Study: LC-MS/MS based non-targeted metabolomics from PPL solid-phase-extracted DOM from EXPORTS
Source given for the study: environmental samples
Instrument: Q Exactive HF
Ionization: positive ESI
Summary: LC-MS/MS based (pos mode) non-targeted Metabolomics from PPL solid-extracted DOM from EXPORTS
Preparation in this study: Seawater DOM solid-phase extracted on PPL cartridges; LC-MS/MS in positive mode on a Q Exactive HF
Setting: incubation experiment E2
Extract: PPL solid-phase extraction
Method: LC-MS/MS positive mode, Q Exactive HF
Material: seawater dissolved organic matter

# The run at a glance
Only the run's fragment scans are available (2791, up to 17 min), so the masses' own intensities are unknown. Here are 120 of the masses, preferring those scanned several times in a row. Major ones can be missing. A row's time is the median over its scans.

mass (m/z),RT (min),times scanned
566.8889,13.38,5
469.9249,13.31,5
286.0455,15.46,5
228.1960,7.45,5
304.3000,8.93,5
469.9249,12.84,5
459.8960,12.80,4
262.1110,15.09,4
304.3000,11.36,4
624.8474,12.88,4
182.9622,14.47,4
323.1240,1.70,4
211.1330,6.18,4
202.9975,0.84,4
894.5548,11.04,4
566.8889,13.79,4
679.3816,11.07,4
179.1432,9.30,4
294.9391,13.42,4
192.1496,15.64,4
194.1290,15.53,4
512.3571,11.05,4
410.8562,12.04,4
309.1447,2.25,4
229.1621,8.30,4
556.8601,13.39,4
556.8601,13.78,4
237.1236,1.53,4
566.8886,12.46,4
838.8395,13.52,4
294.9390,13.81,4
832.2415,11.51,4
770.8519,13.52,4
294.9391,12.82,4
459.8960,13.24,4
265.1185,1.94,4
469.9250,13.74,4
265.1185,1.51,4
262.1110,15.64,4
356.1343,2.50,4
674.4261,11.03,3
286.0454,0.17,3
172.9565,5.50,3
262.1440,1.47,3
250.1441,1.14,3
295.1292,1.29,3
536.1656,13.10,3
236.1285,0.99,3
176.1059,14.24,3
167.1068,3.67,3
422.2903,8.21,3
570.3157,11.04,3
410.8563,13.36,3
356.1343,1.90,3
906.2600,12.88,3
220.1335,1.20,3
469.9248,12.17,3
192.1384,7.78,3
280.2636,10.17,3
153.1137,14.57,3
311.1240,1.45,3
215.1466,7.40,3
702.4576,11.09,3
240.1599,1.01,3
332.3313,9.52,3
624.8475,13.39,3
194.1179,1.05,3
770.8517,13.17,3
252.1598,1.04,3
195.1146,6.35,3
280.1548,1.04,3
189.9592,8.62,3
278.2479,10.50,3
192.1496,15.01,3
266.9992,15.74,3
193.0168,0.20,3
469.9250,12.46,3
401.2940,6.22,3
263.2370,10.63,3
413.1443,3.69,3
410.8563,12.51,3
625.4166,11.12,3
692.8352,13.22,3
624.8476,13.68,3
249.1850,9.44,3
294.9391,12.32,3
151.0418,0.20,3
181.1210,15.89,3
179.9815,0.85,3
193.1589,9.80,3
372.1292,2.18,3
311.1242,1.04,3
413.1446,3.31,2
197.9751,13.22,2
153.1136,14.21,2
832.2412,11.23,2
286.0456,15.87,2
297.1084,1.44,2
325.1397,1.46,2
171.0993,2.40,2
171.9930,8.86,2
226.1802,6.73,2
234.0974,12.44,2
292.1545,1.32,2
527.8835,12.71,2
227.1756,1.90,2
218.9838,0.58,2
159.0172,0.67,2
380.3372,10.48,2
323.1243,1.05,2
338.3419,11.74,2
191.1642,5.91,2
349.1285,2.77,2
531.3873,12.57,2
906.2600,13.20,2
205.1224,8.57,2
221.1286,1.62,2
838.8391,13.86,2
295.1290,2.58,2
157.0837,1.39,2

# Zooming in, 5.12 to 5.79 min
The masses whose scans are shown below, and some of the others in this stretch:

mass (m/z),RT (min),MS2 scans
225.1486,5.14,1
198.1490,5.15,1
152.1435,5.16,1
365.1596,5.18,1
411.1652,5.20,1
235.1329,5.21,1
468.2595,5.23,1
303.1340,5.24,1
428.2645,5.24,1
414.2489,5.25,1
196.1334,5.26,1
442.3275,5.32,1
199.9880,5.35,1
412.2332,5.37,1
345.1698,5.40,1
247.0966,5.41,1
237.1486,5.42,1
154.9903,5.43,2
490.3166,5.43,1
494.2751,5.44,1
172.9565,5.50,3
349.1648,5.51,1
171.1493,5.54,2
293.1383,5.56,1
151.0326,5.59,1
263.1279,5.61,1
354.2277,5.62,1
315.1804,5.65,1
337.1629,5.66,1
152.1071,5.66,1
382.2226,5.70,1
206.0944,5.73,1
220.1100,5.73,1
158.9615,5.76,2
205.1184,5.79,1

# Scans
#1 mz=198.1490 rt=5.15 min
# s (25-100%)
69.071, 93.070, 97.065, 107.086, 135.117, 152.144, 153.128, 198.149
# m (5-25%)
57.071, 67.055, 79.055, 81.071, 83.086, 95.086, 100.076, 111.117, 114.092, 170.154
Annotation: Best ion formula, uncertain: C11H20NO2+. Confidence 0.72.
Peak formulas, by exact mass:
57.071 C4H9+
67.055 C5H7+
69.071 C5H9+
79.055 C6H7+
81.071 C6H9+
83.086 C6H11+
93.070 C7H9+
95.086 C7H11+
97.065 C6H9O+
100.076 C5H10NO+ (C6H10O lost)
107.086 C8H11+ (C3H9NO2 lost)
111.117 C8H15+ (C3H5NO2 lost)
114.092 C6H12NO+ (C5H8O lost)
135.117 C10H15+ (CH5NO2 lost)
152.144 C10H18N+ (CH2O2 lost)
153.128 C10H17O+ (CH3NO lost)
170.154 C10H20NO+ (CO lost)
198.149 C11H20NO2+ precursor

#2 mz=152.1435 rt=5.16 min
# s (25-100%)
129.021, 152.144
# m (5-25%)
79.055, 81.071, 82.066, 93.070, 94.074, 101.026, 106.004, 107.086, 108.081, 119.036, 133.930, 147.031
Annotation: The ion is C10H18N+.

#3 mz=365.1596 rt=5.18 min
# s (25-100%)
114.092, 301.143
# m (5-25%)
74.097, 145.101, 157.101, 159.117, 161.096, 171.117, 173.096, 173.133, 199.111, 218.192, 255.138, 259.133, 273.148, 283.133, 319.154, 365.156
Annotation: Ion C19H25O7+, likely [M+H]+ of C19H24O7; structure open. Confidence 0.92.
Peak formulas, by exact mass:
145.101 C11H13+
157.101 C12H13+
159.117 C12H15+
161.096 C11H13O+
171.117 C13H15+
173.096 C12H13O+
173.133 C13H17+
255.138 C17H19O2+
259.133 C16H19O3+
273.148 C17H21O3+ (C2H4O4 lost)
283.133 C18H19O3+
301.143 C18H21O4+ (CH2O2 + H2O lost)

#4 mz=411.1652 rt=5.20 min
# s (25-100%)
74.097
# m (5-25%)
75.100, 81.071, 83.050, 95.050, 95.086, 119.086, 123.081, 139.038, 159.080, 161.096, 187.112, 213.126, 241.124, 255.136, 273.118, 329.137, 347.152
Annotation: The ion is C20H27O9+. A better scan would help confirm this. Some main peaks are unassigned, so the spectrum may be mixed.

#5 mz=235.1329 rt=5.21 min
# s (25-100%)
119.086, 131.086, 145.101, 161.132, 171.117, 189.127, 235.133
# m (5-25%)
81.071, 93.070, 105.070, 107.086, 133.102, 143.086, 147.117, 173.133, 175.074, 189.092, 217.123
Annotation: Ion C14H19O3+, likely [M+H]+ of C14H18O3; structure open. Confidence 0.87.
Peak formulas, by exact mass:
81.071 C6H9+
93.070 C7H9+
105.070 C8H9+
107.086 C8H11+
119.086 C9H11+
131.086 C10H11+
133.102 C10H13+
143.086 C11H11+ (C3H8O3 lost)
145.101 C11H13+ (C3H6O3 lost)
147.117 C11H15+ (C3H4O3 lost)
161.132 C12H17+ (C2H2O3 lost)
171.117 C13H15+ (CH2O2 + H2O lost)
173.133 C13H17+ (CH2O3 lost)
189.092 C12H13O2+ (C2H6O lost)
189.127 C13H17O+ (CH2O2 lost)
217.123 C14H17O2+ (H2O lost)
235.133 C14H19O3+ precursor

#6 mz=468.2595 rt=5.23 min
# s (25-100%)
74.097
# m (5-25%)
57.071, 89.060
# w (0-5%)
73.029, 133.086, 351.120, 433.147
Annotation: Tentative formulas, best first: C24H38NO8+, score 0.82. If C24H38NO8+: assigned product ions: 89.060 C4H9O2+, 57.071 C4H9+. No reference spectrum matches.

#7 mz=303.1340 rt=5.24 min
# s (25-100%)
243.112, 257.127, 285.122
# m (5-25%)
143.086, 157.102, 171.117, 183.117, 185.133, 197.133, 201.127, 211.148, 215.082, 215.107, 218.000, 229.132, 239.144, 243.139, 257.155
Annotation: Ion C16H19N2O4+, likely [M+H]+ of C16H18N2O4; structure open.

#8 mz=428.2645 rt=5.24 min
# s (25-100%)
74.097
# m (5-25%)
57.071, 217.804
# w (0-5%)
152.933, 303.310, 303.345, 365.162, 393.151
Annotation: Best ion formula, uncertain: C22H38NO7+. Confidence 0.83.
Peak formulas, by exact mass:
57.071 C4H9+
74.097 C4H12N+

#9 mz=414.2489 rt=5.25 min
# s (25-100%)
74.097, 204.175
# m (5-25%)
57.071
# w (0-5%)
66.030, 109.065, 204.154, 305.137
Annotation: Best ion formula, uncertain: C21H36NO7+. A better scan would help confirm this. Confidence 0.89.
Peak formulas, by exact mass:
57.071 C4H9+
74.097 C4H12N+
204.175 C14H22N+

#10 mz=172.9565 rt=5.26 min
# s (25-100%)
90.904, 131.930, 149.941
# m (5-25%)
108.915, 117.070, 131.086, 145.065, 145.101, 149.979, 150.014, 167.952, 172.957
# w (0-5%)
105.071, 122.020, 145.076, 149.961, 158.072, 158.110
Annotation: Likely inorganic or metal-containing ion. Confidence 0.80.

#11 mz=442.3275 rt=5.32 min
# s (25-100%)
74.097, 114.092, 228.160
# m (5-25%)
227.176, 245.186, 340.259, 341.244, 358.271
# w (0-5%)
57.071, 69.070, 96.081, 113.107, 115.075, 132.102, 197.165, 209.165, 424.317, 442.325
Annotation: Best ion formula, uncertain: C23H44N3O5+. Confidence 0.63.
Peak formulas, by exact mass:
57.071 C4H9+
74.097 C4H12N+
96.081 C6H10N+
114.092 C6H12NO+
132.102 C6H14NO2+
209.165 C12H21N2O+
227.176 C12H23N2O2+
228.160 C12H22NO3+
341.244 C18H33N2O4+
358.271 C18H36N3O4+ (C5H8O lost)
442.325 C23H44N3O5+ precursor

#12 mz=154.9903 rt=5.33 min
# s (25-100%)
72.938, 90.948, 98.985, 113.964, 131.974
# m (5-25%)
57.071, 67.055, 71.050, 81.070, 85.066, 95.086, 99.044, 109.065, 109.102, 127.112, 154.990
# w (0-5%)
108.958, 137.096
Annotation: Likely inorganic or metal-containing ion. Confidence 0.80.

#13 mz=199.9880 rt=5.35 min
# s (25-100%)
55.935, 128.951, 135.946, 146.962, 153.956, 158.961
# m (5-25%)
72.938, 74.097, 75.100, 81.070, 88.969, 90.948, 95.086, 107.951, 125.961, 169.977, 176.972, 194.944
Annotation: Likely inorganic or metal-containing ion. Confidence 0.80.

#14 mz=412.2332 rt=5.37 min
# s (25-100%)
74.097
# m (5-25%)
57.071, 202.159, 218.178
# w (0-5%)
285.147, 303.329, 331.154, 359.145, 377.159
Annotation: Tentative formulas, best first: C21H34NO7+, score 0.55. If C21H34NO7+: assigned ions: 202.159 C14H20N+, 57.071 C4H9+. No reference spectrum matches.

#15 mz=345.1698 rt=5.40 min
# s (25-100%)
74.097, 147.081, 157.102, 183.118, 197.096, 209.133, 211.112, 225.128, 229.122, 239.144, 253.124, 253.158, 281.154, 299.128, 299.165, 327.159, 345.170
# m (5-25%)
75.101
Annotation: Ion C20H25O5+, likely [M+H]+ of C20H24O5; structure open. Confidence 0.70.
Peak formulas, by exact mass:
147.081 C10H11O+
157.102 C12H13+
183.118 C14H15+
197.096 C14H13O+
209.133 C16H17+
211.112 C15H15O+
225.128 C16H17O+
229.122 C15H17O2+
239.144 C17H19O+
253.124 C17H17O2+ (C3H8O3 lost)
281.154 C19H21O2+ (CH2O2 + H2O lost)
299.128 C18H19O4+ (C2H6O lost)
299.165 C19H23O3+ (CH2O2 lost)
345.170 C20H25O5+ precursor

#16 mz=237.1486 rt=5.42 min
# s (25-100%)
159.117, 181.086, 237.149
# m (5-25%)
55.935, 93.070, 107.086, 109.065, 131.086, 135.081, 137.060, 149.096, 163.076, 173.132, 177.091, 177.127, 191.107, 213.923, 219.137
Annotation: Ion C14H21O3+, likely [M+H]+ of C14H20O3; structure open. Confidence 0.88.
Peak formulas, by exact mass:
93.070 C7H9+
107.086 C8H11+
109.065 C7H9O+
131.086 C10H11+
135.081 C9H11O+
137.060 C8H9O2+
149.096 C10H13O+ (C4H8O2 lost)
159.117 C12H15+ (C2H6O3 lost)
163.076 C10H11O2+ (C4H10O lost)
173.132 C13H17+ (CH2O2 + H2O lost)
177.091 C11H13O2+ (C3H8O lost)
177.127 C12H17O+ (C2H4O2 lost)
181.086 C10H13O3+ (C4H8 lost)
191.107 C12H15O2+ (C2H6O lost)
237.149 C14H21O3+ precursor

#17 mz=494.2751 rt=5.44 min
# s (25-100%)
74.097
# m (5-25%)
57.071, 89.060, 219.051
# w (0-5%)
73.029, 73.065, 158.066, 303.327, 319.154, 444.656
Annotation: Tentative formulas, best first: C26H40NO8+, score 0.70. If C26H40NO8+: peaks explained: 219.051 C8H11O7+, 89.060 C4H9O2+, 57.071 C4H9+. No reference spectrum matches.

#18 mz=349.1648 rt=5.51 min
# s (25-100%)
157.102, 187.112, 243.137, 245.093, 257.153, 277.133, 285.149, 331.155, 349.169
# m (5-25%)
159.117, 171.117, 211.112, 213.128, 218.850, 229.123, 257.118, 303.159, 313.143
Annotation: Ion C19H25O6+, likely [M+H]+ of C19H24O6; structure open. Confidence 0.84.
Peak formulas, by exact mass:
157.102 C12H13+
159.117 C12H15+
171.117 C13H15+
187.112 C13H15O+
211.112 C15H15O+
213.128 C15H17O+
229.123 C15H17O2+
257.118 C16H17O3+ (C3H8O3 lost)
257.153 C17H21O2+ (C2H4O4 lost)
285.149 C18H21O3+ (CH2O2 + H2O lost)
303.159 C18H23O4+ (CH2O2 lost)
331.155 C19H23O5+ (H2O lost)
349.169 C19H25O6+ precursor

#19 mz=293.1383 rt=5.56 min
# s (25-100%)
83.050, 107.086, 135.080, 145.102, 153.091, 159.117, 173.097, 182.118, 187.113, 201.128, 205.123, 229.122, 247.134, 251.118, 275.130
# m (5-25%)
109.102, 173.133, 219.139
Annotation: Ion C16H21O5+, likely [M+H]+ of C16H20O5; structure open. Confidence 0.82.
Peak formulas, by exact mass:
83.050 C5H7O+
107.086 C8H11+
109.102 C8H13+
135.080 C9H11O+
145.102 C11H13+
153.091 C9H13O2+
159.117 C12H15+
173.097 C12H13O+
173.133 C13H17+
187.113 C13H15O+
201.128 C14H17O+ (C2H4O4 lost)
205.123 C13H17O2+ (C3H4O3 lost)
219.139 C14H19O2+ (C2H2O3 lost)
229.122 C15H17O2+ (CH2O2 + H2O lost)
247.134 C15H19O3+ (CH2O2 lost)

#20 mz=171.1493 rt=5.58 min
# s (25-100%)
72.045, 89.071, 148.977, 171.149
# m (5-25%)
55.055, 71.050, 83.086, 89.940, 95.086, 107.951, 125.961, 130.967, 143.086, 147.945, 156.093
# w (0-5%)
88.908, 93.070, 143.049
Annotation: Ion C9H19N2O+, likely [M+H]+ of C9H18N2O; structure open. Confidence 0.86.
Structure candidates for C9H18N2O [M+H]+, most likely first:
3-Cyclohexyl-1,1-dimethylurea, CN(C)C(=O)NC1CCCCC1, p=48%
not listed, p=52%
Peak formulas, by exact mass:
55.055 C4H7+
71.050 C4H7O+
72.045 C3H6NO+ (C6H13N lost)
83.086 C6H11+ (C3H8N2O lost)
89.071 C3H9N2O+ (C6H10 lost)
93.070 C7H9+
95.086 C7H11+ (C2H8N2O lost)
171.149 C9H19N2O+ precursor

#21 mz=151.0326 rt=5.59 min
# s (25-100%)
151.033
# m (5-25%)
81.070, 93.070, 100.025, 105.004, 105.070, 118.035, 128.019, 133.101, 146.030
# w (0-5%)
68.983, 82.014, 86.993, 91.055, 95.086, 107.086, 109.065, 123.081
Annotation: Best ion formula, uncertain: C7H7N2S+. This spectrum alone may not be enough to confirm it.

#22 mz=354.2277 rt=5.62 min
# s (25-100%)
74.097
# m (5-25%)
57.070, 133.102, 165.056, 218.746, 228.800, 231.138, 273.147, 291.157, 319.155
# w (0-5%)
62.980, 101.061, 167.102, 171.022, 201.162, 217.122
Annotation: Best ion formula, uncertain: C19H32NO5+. Confidence 0.81.
Peak formulas, by exact mass:
57.070 C4H9+
74.097 C4H12N+
133.102 C10H13+
165.056 C9H9O3+

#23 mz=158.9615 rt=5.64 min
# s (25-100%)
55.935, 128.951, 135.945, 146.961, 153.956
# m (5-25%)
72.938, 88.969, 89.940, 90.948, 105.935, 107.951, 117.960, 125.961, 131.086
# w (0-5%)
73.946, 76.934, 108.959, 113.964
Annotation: Likely salt cluster ion. Confidence 0.80.

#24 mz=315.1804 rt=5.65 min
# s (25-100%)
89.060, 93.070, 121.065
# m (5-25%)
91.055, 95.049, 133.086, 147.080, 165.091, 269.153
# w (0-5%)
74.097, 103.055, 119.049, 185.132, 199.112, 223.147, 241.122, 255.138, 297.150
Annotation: [M+H]+ of C16H26O6, probably 2-[2-[2-[2-(2-phenoxyethoxy)ethoxy]ethoxy]ethoxy]ethanol, OCCOCCOCCOCCOCCOc1ccccc1. Confidence 0.70. Likely class: Phenol ethers.
Structure candidates for C16H26O6 [M+H]+, most likely first:
2-[2-[2-[2-(2-phenoxyethoxy)ethoxy]ethoxy]ethoxy]ethanol, OCCOCCOCCOCCOCCOc1ccccc1, p=70%
not listed, p=30%
Peak formulas, by exact mass:
89.060 C4H9O2+ (*CCOCCO)
91.055 C7H7+
93.070 C7H9+
95.049 C6H7O+ (*Oc1ccccc1)
103.055 C8H7+
119.049 C8H7O+
121.065 C8H9O+ (*CCOc1ccccc1)
133.086 C6H13O3+ (*CCOCCOCCO)
165.091 C10H13O2+ (*CCOCCOc1ccccc1)

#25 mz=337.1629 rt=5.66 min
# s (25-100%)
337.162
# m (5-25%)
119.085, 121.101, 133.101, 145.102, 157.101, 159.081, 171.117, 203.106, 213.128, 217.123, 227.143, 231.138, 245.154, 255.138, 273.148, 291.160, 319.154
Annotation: Comes out with scan 24, and the two masses fit one molecule, C16H26O6, as [M+H]+ there and [M+Na]+ here. So this ion is probably C16H26NaO6+.
Peak formulas, by exact mass:
119.085 C9H11+
121.101 C9H13+
133.101 C10H13+
145.102 C11H13+
157.101 C12H13+
159.081 C11H11O+
171.117 C13H15+
203.106 C13H15O2+
213.128 C15H17O+
217.123 C14H17O2+
231.138 C15H19O2+
245.154 C16H21O2+
337.162 C16H26NaO6+ precursor

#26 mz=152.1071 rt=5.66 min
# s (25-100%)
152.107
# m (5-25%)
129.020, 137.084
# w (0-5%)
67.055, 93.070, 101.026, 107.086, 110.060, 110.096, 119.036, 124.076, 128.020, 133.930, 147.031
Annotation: Ion C9H14NO+, likely [M+H]+ of C9H13NO; structure open. Confidence 0.74.
Peak formulas, by exact mass:
67.055 C5H7+ (C4H7NO lost)
93.070 C7H9+ (C2H5NO lost)
107.086 C8H11+ (CH3NO lost)
110.060 C6H8NO+ (C3H6 lost)
110.096 C7H12N+ (C2H2O lost)
124.076 C7H10NO+ (C2H4 lost)
137.084 C8H11NO+•
152.107 C9H14NO+ precursor

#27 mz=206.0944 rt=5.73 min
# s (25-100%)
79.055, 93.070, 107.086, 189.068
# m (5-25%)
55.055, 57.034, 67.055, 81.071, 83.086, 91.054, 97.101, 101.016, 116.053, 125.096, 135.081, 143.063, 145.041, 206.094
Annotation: Ion C9H17ClNO2+, likely [M+NH4]+ of C9H13ClO2; structure open. Confidence 0.88.
Peak formulas, by exact mass:
55.055 C4H7+
57.034 C3H5O+
67.055 C5H7+
79.055 C6H7+
81.071 C6H9+
83.086 C6H11+
91.054 C7H7+
93.070 C7H9+
97.101 C7H13+
101.016 C5H6Cl+
107.086 C8H11+
125.096 C8H13O+ (CH4ClNO lost)
143.063 C8H12Cl+ (CH5NO2 lost)
145.041 C7H10ClO+ (C2H7NO lost)
189.068 C9H14ClO2+ (NH3 lost)
206.094 C9H17ClNO2+ precursor

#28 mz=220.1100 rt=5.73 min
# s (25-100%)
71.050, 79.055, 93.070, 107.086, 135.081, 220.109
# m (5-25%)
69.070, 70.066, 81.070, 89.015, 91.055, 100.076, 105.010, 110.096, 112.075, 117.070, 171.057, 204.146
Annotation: By mass alone: 135.081 C9H11O+, 117.070 C9H9+, 107.086 C8H11+, 100.076 C5H10NO+, 93.070 C7H9+, 91.055 C7H7+, 81.070 C6H9+, 79.055 C6H7+, 71.050 C4H7O+, 70.066 C4H8N+, 69.070 C5H9+. Formula: undetermined. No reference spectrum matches.

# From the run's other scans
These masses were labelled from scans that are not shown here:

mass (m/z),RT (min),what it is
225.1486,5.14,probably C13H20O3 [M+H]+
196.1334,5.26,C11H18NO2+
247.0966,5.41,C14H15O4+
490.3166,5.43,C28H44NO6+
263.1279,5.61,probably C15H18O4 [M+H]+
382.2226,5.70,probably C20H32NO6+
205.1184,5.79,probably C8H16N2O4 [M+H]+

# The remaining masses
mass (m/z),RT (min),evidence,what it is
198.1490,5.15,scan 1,tentatively C11H20NO2+
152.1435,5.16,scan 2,probably C10H18N+
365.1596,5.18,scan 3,probably C19H24O7 [M+H]+
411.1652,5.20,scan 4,probably C20H27O9+ (the spectrum may be mixed)
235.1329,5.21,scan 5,probably C14H18O3 [M+H]+
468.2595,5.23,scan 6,unassigned
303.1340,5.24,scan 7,probably C16H18N2O4 [M+H]+
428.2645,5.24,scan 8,tentatively C22H38NO7+
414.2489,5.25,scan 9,tentatively C21H36NO7+
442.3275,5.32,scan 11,tentatively C23H44N3O5+
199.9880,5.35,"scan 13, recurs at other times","probably an inorganic or metal-containing ion (perhaps background, or a peak's tail)"
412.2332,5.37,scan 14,unassigned
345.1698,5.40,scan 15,probably C20H24O5 [M+H]+
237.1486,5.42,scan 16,probably C14H20O3 [M+H]+
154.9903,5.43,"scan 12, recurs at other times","probably an inorganic or metal-containing ion (perhaps background, or a peak's tail)"
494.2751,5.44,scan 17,unassigned
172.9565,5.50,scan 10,probably an inorganic or metal-containing ion
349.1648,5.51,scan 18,probably C19H24O6 [M+H]+
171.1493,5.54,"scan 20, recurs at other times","probably C9H18N2O [M+H]+ (perhaps background, or a peak's tail)"
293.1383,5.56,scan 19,probably C16H20O5 [M+H]+
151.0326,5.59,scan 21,tentatively C7H7N2S+
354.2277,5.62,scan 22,tentatively C19H32NO5+
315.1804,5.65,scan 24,"likely 2-[2-[2-[2-(2-phenoxyethoxy)ethoxy]ethoxy]ethoxy]ethanol, C16H26O6 [M+H]+, usually a lab contaminant"
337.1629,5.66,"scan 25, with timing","probably [M+Na]+ of the molecule that gives 315.1804 (C16H26O6), usually a lab contaminant"
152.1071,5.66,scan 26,probably C9H13NO [M+H]+
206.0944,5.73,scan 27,probably C9H13ClO2 [M+NH4]+
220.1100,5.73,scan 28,unassigned
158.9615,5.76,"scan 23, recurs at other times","probably a salt cluster ion (perhaps background, or a peak's tail)"

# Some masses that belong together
- At 5.65 min, 2 masses probably come from one molecule, likely 2-[2-[2-[2-(2-phenoxyethoxy)ethoxy]ethoxy]ethoxy]ethanol (C16H26O6), usually a lab contaminant: 315.1804 [M+H]+ and 337.1629 [M+Na]+.